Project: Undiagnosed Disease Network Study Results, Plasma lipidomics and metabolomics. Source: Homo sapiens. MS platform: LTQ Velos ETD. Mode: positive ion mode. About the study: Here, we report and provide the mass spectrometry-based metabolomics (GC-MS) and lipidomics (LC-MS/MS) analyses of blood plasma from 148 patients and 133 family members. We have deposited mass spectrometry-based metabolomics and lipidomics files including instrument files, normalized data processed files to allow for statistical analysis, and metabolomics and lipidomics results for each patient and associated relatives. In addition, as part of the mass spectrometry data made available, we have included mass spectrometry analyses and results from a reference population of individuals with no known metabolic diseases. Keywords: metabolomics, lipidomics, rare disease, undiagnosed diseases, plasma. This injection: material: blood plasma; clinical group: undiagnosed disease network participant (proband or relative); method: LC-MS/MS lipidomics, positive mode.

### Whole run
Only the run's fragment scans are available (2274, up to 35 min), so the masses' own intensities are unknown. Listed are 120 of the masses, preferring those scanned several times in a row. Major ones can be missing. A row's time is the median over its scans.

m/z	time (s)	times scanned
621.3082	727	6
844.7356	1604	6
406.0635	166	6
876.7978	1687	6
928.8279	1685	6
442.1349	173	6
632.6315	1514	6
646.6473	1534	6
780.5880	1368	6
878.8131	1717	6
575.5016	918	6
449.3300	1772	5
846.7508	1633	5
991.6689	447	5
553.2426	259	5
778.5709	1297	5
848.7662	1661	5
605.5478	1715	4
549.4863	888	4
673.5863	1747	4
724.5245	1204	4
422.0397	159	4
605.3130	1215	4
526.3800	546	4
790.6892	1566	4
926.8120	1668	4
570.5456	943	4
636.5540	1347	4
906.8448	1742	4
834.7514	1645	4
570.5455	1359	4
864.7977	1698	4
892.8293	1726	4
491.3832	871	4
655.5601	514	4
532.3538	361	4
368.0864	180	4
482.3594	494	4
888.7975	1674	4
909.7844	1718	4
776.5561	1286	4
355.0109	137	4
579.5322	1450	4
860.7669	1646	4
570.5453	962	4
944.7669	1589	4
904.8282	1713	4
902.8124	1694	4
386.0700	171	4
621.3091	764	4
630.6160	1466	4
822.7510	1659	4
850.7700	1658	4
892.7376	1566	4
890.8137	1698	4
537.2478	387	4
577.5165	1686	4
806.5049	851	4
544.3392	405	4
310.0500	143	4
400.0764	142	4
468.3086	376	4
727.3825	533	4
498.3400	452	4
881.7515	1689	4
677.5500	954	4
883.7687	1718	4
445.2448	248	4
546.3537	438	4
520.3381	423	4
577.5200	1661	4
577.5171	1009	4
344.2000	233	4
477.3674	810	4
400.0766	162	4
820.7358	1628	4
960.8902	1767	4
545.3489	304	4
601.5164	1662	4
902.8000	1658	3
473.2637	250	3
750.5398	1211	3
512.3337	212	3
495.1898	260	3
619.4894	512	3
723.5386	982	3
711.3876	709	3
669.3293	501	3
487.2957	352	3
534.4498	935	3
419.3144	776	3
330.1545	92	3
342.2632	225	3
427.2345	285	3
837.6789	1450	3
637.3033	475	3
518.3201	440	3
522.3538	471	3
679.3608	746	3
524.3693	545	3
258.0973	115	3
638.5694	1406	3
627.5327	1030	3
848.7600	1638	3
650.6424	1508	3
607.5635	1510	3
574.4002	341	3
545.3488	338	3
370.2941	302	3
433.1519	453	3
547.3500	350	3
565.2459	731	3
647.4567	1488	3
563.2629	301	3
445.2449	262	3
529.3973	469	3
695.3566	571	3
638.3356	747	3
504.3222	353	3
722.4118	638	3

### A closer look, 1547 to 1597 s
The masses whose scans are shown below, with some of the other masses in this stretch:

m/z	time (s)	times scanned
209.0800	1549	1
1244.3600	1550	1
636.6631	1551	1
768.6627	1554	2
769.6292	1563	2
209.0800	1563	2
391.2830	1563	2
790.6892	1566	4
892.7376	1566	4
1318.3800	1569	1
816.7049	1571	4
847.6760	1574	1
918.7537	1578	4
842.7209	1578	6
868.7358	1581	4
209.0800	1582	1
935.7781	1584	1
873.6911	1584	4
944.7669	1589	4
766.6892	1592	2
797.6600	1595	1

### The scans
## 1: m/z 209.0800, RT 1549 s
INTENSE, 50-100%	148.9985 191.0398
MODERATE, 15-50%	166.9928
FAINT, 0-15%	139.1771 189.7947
Ion formula probably C11H13O4+. A better scan would help confirm this. Much of the strong signal is not assigned to this ion.

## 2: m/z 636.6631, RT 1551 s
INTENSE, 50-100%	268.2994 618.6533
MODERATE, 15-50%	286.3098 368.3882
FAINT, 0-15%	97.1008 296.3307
Tentatively N-[(2S,3R)-3-hydroxyoctadecan-2-yl]tetracosanamide, CCCCCCCCCCCCCCCCCCCCCCCC(=O)NC(C)C(O)CCCCCCCCCCCCCCC or a related isomer (C42H85NO2, [M+H]+). Estimated probability 0.53.
Fragment ions:
268.2994 C18H38N+
286.3098 C18H40NO+
368.3882 C24H50NO+
618.6533 C42H84NO+ (loss of H2O)

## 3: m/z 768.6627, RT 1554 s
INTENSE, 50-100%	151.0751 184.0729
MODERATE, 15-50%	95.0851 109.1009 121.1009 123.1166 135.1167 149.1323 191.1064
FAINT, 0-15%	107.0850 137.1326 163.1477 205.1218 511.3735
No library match. Formula: undetermined. Small ions: 163.1477 C12H19+, 149.1323 C11H17+, 137.1326 C10H17+, 135.1167 C10H15+, 123.1166 C9H15+, 121.1009 C9H13+, 109.1009 C8H13+, 107.0850 C8H11+, 95.0851 C7H11+.

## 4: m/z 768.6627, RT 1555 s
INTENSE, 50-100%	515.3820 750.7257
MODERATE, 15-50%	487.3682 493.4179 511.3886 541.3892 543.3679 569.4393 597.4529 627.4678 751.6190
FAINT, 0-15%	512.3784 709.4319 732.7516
Ion formula probably C53H86NO2+. A better scan would help confirm this.

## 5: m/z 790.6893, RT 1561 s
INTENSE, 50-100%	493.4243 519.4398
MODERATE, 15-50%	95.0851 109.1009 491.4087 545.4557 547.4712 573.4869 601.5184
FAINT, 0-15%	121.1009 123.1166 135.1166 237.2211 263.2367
triacylglycerol; TG 46:3; C49H88O6; [M+NH4]+.
Fragment ions:
95.0851 C7H11+
109.1009 C8H13+
121.1009 C9H13+
123.1166 C9H15+
135.1166 C10H15+
237.2211 C16H29O+
263.2367 C18H31O+
491.4087 C31H55O4+
493.4243 C31H57O4+
519.4398 C33H59O4+
545.4557 C35H61O4+
547.4712 C35H63O4+
573.4869 C37H65O4+
601.5184 C39H69O4+

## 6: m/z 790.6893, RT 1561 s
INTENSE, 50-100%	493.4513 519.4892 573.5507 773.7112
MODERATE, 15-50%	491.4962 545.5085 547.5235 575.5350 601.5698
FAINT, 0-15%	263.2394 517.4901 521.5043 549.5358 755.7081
Composition C49H92NO6+; not identified further. A better scan would help confirm this.

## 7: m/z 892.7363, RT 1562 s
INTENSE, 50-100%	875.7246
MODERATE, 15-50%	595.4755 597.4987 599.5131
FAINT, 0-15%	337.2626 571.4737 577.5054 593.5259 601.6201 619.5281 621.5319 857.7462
Ion formula probably C57H98NO6+. A better scan would help confirm this.

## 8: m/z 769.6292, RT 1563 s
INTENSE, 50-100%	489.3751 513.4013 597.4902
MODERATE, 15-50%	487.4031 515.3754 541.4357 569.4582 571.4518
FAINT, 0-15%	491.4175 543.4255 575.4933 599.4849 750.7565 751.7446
Composition C47H86NaO6+; not identified further. A better scan would help confirm this.

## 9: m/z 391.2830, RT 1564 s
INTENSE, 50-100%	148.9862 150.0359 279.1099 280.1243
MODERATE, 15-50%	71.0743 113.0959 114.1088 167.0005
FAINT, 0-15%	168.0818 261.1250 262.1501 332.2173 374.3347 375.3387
Composition C24H39O4+; not identified further. A better scan would help confirm this. Much of the strong signal is not assigned to this ion.

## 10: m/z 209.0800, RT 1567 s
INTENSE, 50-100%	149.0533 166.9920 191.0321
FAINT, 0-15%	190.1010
Ion formula probably C11H13O4+. A better scan would help confirm this. Much of the strong signal is not assigned to this ion.

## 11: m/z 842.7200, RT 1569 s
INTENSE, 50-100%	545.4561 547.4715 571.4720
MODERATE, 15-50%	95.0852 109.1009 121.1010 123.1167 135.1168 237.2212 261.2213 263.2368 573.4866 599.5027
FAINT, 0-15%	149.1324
Lipid: TG 50:5 (C53H92O6, [M+NH4]+).
Fragment ions:
95.0852 C7H11+
109.1009 C8H13+
121.1010 C9H13+
123.1167 C9H15+
135.1168 C10H15+
149.1324 C11H17+
237.2212 C16H29O+
261.2213 C18H29O+
263.2368 C18H31O+
545.4561 C35H61O4+
547.4715 C35H63O4+
571.4720 C37H63O4+
573.4866 C37H65O4+
599.5027 C39H67O4+

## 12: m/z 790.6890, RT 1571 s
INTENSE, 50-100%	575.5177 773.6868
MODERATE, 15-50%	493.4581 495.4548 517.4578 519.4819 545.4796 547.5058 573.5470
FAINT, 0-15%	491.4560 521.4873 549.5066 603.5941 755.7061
Ion formula probably C49H92NO6+.

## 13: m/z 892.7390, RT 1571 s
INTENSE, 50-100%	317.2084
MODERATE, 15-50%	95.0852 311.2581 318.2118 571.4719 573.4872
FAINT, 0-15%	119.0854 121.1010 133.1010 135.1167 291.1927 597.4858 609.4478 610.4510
Composition C57H98NO6+; not identified further.

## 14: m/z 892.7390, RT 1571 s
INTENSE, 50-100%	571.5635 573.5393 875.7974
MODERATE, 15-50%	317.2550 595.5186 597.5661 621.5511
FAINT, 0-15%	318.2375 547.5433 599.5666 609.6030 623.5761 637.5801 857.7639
Composition C57H98NO6+; not identified further. Estimated probability 0.94. Class: Glycerolipids. A better scan would help confirm this.
Fragment ions:
547.5433 C37H71O2+
571.5635 C36H75O4+
573.5393 C42H69+
623.5761 C43H75O2+
637.5801 C43H75NO2+•

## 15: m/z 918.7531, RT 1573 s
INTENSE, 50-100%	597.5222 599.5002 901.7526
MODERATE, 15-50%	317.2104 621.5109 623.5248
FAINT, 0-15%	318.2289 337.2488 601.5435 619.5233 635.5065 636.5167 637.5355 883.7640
Ion formula probably C59H100NO6+. Estimated probability 0.84.
Fragment ions:
317.2104 C20H29O3+
597.5222 C40H69O3+
599.5002 C39H67O4+
621.5109 C41H67NO3+•
623.5248 C38H71O6+
636.5167 C38H70NO6+
901.7526 C59H99NO5+•

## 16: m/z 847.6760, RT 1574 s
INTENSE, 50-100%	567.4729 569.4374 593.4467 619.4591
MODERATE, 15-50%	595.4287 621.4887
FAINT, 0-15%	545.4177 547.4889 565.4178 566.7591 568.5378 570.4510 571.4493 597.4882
Appears at about the same time as scan 11, and together they fit one molecule, C53H92O6, as [M+NH4]+ there and [M+Na]+ here. The ion is then C53H92NaO6+.

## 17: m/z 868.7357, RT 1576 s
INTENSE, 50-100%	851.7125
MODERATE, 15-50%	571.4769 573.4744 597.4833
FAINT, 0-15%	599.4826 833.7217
Composition C55H98NO6+; not identified further. Estimated probability 0.95.
Fragment ions:
573.4744 C36H63NO4+•
851.7125 C55H95O6+ (loss of NH3)

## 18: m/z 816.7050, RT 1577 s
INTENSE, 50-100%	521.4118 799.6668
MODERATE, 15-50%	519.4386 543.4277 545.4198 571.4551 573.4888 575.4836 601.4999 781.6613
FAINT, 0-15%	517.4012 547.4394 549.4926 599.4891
Composition C51H94NO6+; not identified further.

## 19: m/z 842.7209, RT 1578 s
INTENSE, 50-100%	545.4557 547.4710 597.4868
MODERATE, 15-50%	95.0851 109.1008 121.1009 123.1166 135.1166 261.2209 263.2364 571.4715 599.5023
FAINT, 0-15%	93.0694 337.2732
[M+NH4]+ of TG 50:5, C53H92O6 (rule-based lipid annotation).
Fragment ions:
93.0694 C7H9+
95.0851 C7H11+
109.1008 C8H13+
121.1009 C9H13+
123.1166 C9H15+
135.1166 C10H15+
261.2209 C18H29O+
263.2364 C18H31O+
337.2732 C21H37O3+
545.4557 C35H61O4+
547.4710 C35H63O4+
571.4715 C37H63O4+
597.4868 C39H65O4+
599.5023 C39H67O4+

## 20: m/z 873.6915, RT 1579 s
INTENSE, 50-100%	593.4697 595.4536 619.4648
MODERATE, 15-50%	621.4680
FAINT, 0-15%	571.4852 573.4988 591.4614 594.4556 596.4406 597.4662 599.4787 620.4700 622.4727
Ion formula probably C55H94NaO6+. A better scan would help confirm this.

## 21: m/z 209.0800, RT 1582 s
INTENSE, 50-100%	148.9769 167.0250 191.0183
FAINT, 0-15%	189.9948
Ion formula probably C11H13O4+. A better scan would help confirm this. Much of the strong signal is not assigned to this ion.

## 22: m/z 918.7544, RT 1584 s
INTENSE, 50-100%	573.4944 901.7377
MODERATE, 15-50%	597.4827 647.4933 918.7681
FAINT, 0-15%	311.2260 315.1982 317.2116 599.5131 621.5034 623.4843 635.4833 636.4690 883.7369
Composition C59H100NO6+; not identified further.

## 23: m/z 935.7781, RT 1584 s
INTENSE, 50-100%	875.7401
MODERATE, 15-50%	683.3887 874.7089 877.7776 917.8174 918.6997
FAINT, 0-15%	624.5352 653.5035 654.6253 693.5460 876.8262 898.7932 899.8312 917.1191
Ion formula probably C59H103N2O6+. Another ion of the same compound would help confirm this.

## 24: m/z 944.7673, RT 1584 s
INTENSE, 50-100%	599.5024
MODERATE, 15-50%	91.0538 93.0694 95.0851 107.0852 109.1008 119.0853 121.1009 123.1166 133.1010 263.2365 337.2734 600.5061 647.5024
[M+NH4]+ of TG 58:10, C61H98O6 (rule-based lipid annotation).
Fragment ions:
91.0538 C7H7+
93.0694 C7H9+
95.0851 C7H11+
107.0852 C8H11+
109.1008 C8H13+
119.0853 C9H11+
121.1009 C9H13+
123.1166 C9H15+
133.1010 C10H13+
263.2365 C18H31O+
337.2734 C21H37O3+
599.5024 C39H67O4+
647.5024 C43H67O4+

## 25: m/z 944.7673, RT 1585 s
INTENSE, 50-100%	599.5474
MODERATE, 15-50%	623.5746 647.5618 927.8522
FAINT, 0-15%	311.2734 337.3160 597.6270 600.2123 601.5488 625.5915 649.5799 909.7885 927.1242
Composition C61H102NO6+; not identified further. Estimated probability 0.92.
Fragment ions:
623.5746 C43H75O2+

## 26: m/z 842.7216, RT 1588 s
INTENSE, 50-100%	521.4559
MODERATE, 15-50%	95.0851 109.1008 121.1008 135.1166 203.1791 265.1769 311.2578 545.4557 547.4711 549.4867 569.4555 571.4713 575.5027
Lipid: TG 50:5 (C53H92O6, [M+NH4]+).
Fragment ions:
95.0851 C7H11+
109.1008 C8H13+
121.1008 C9H13+
135.1166 C10H15+
203.1791 C15H23+
311.2578 C19H35O3+
521.4559 C33H61O4+
545.4557 C35H61O4+
547.4711 C35H63O4+
549.4867 C35H65O4+
569.4555 C37H61O4+
571.4713 C37H63O4+
575.5027 C37H67O4+

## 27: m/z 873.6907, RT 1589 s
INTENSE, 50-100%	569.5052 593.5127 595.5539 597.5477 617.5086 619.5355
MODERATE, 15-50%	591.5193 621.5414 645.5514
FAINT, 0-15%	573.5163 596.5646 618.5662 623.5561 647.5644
Composition C55H94NaO6+; not identified further. A better scan would help confirm this.

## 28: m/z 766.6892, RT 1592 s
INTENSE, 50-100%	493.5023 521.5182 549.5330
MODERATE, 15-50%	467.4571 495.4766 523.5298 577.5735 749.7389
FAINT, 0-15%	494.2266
Ion formula probably C47H92NO6+.

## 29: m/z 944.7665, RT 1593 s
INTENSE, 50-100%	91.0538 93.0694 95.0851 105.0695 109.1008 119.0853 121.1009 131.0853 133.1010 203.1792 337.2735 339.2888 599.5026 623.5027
Level 3: TG 58:10 | C61H98O6 | [M+NH4]+.
Fragment ions:
91.0538 C7H7+
93.0694 C7H9+
95.0851 C7H11+
105.0695 C8H9+
109.1008 C8H13+
119.0853 C9H11+
121.1009 C9H13+
131.0853 C10H11+
133.1010 C10H13+
203.1792 C15H23+
337.2735 C21H37O3+
339.2888 C21H39O3+
599.5026 C39H67O4+
623.5027 C41H67O4+

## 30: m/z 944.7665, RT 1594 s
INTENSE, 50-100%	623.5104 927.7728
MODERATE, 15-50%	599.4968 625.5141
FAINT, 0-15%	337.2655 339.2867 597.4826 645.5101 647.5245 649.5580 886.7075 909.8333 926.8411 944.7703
Ion formula probably C61H102NO6+. A better scan would help confirm this.

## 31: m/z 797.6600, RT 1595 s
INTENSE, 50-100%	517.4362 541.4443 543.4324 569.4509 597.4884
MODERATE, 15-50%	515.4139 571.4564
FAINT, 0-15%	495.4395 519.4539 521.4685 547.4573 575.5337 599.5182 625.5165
Composition C49H90NaO6+; not identified further. A better scan would help confirm this.

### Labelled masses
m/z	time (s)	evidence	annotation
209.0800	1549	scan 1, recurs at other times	tentatively C11H13O4+ (the spectrum may be mixed) (perhaps background, or a peak's tail)
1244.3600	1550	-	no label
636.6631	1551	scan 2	tentatively N-[(2S,3R)-3-hydroxyoctadecan-2-yl]tetracosanamide or an isomer, C42H85NO2 [M+H]+
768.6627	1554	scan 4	tentatively C53H86NO2+
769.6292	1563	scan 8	probably C47H86NaO6+
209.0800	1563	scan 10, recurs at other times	tentatively C11H13O4+ (the spectrum may be mixed) (perhaps background, or a peak's tail)
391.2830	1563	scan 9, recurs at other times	probably C24H39O4+ (the spectrum may be mixed) (perhaps background, or a peak's tail)
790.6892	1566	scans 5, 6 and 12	TG 46:3, C49H88O6 [M+NH4]+
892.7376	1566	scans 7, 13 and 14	tentatively C57H98NO6+
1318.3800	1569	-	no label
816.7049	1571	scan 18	probably C51H94NO6+
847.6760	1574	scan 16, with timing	probably [M+Na]+ of the molecule that gives 842.7209 (TG 50:5)
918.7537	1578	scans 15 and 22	tentatively C59H100NO6+
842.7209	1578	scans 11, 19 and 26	TG 50:5, C53H92O6 [M+NH4]+
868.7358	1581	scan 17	C55H98NO6+
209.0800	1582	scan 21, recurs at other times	tentatively C11H13O4+ (the spectrum may be mixed) (perhaps background, or a peak's tail)
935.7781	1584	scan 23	tentatively C59H103N2O6+
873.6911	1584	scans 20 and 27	tentatively C55H94NaO6+
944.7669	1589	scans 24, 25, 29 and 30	TG 58:10, C61H98O6 [M+NH4]+
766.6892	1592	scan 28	tentatively C47H92NO6+
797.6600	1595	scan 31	probably C49H90NaO6+

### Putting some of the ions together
- At 1578 s, 2 masses probably come from one molecule, TG 50:5 (C53H92O6): 842.7209 [M+NH4]+ and 847.6760 [M+Na]+.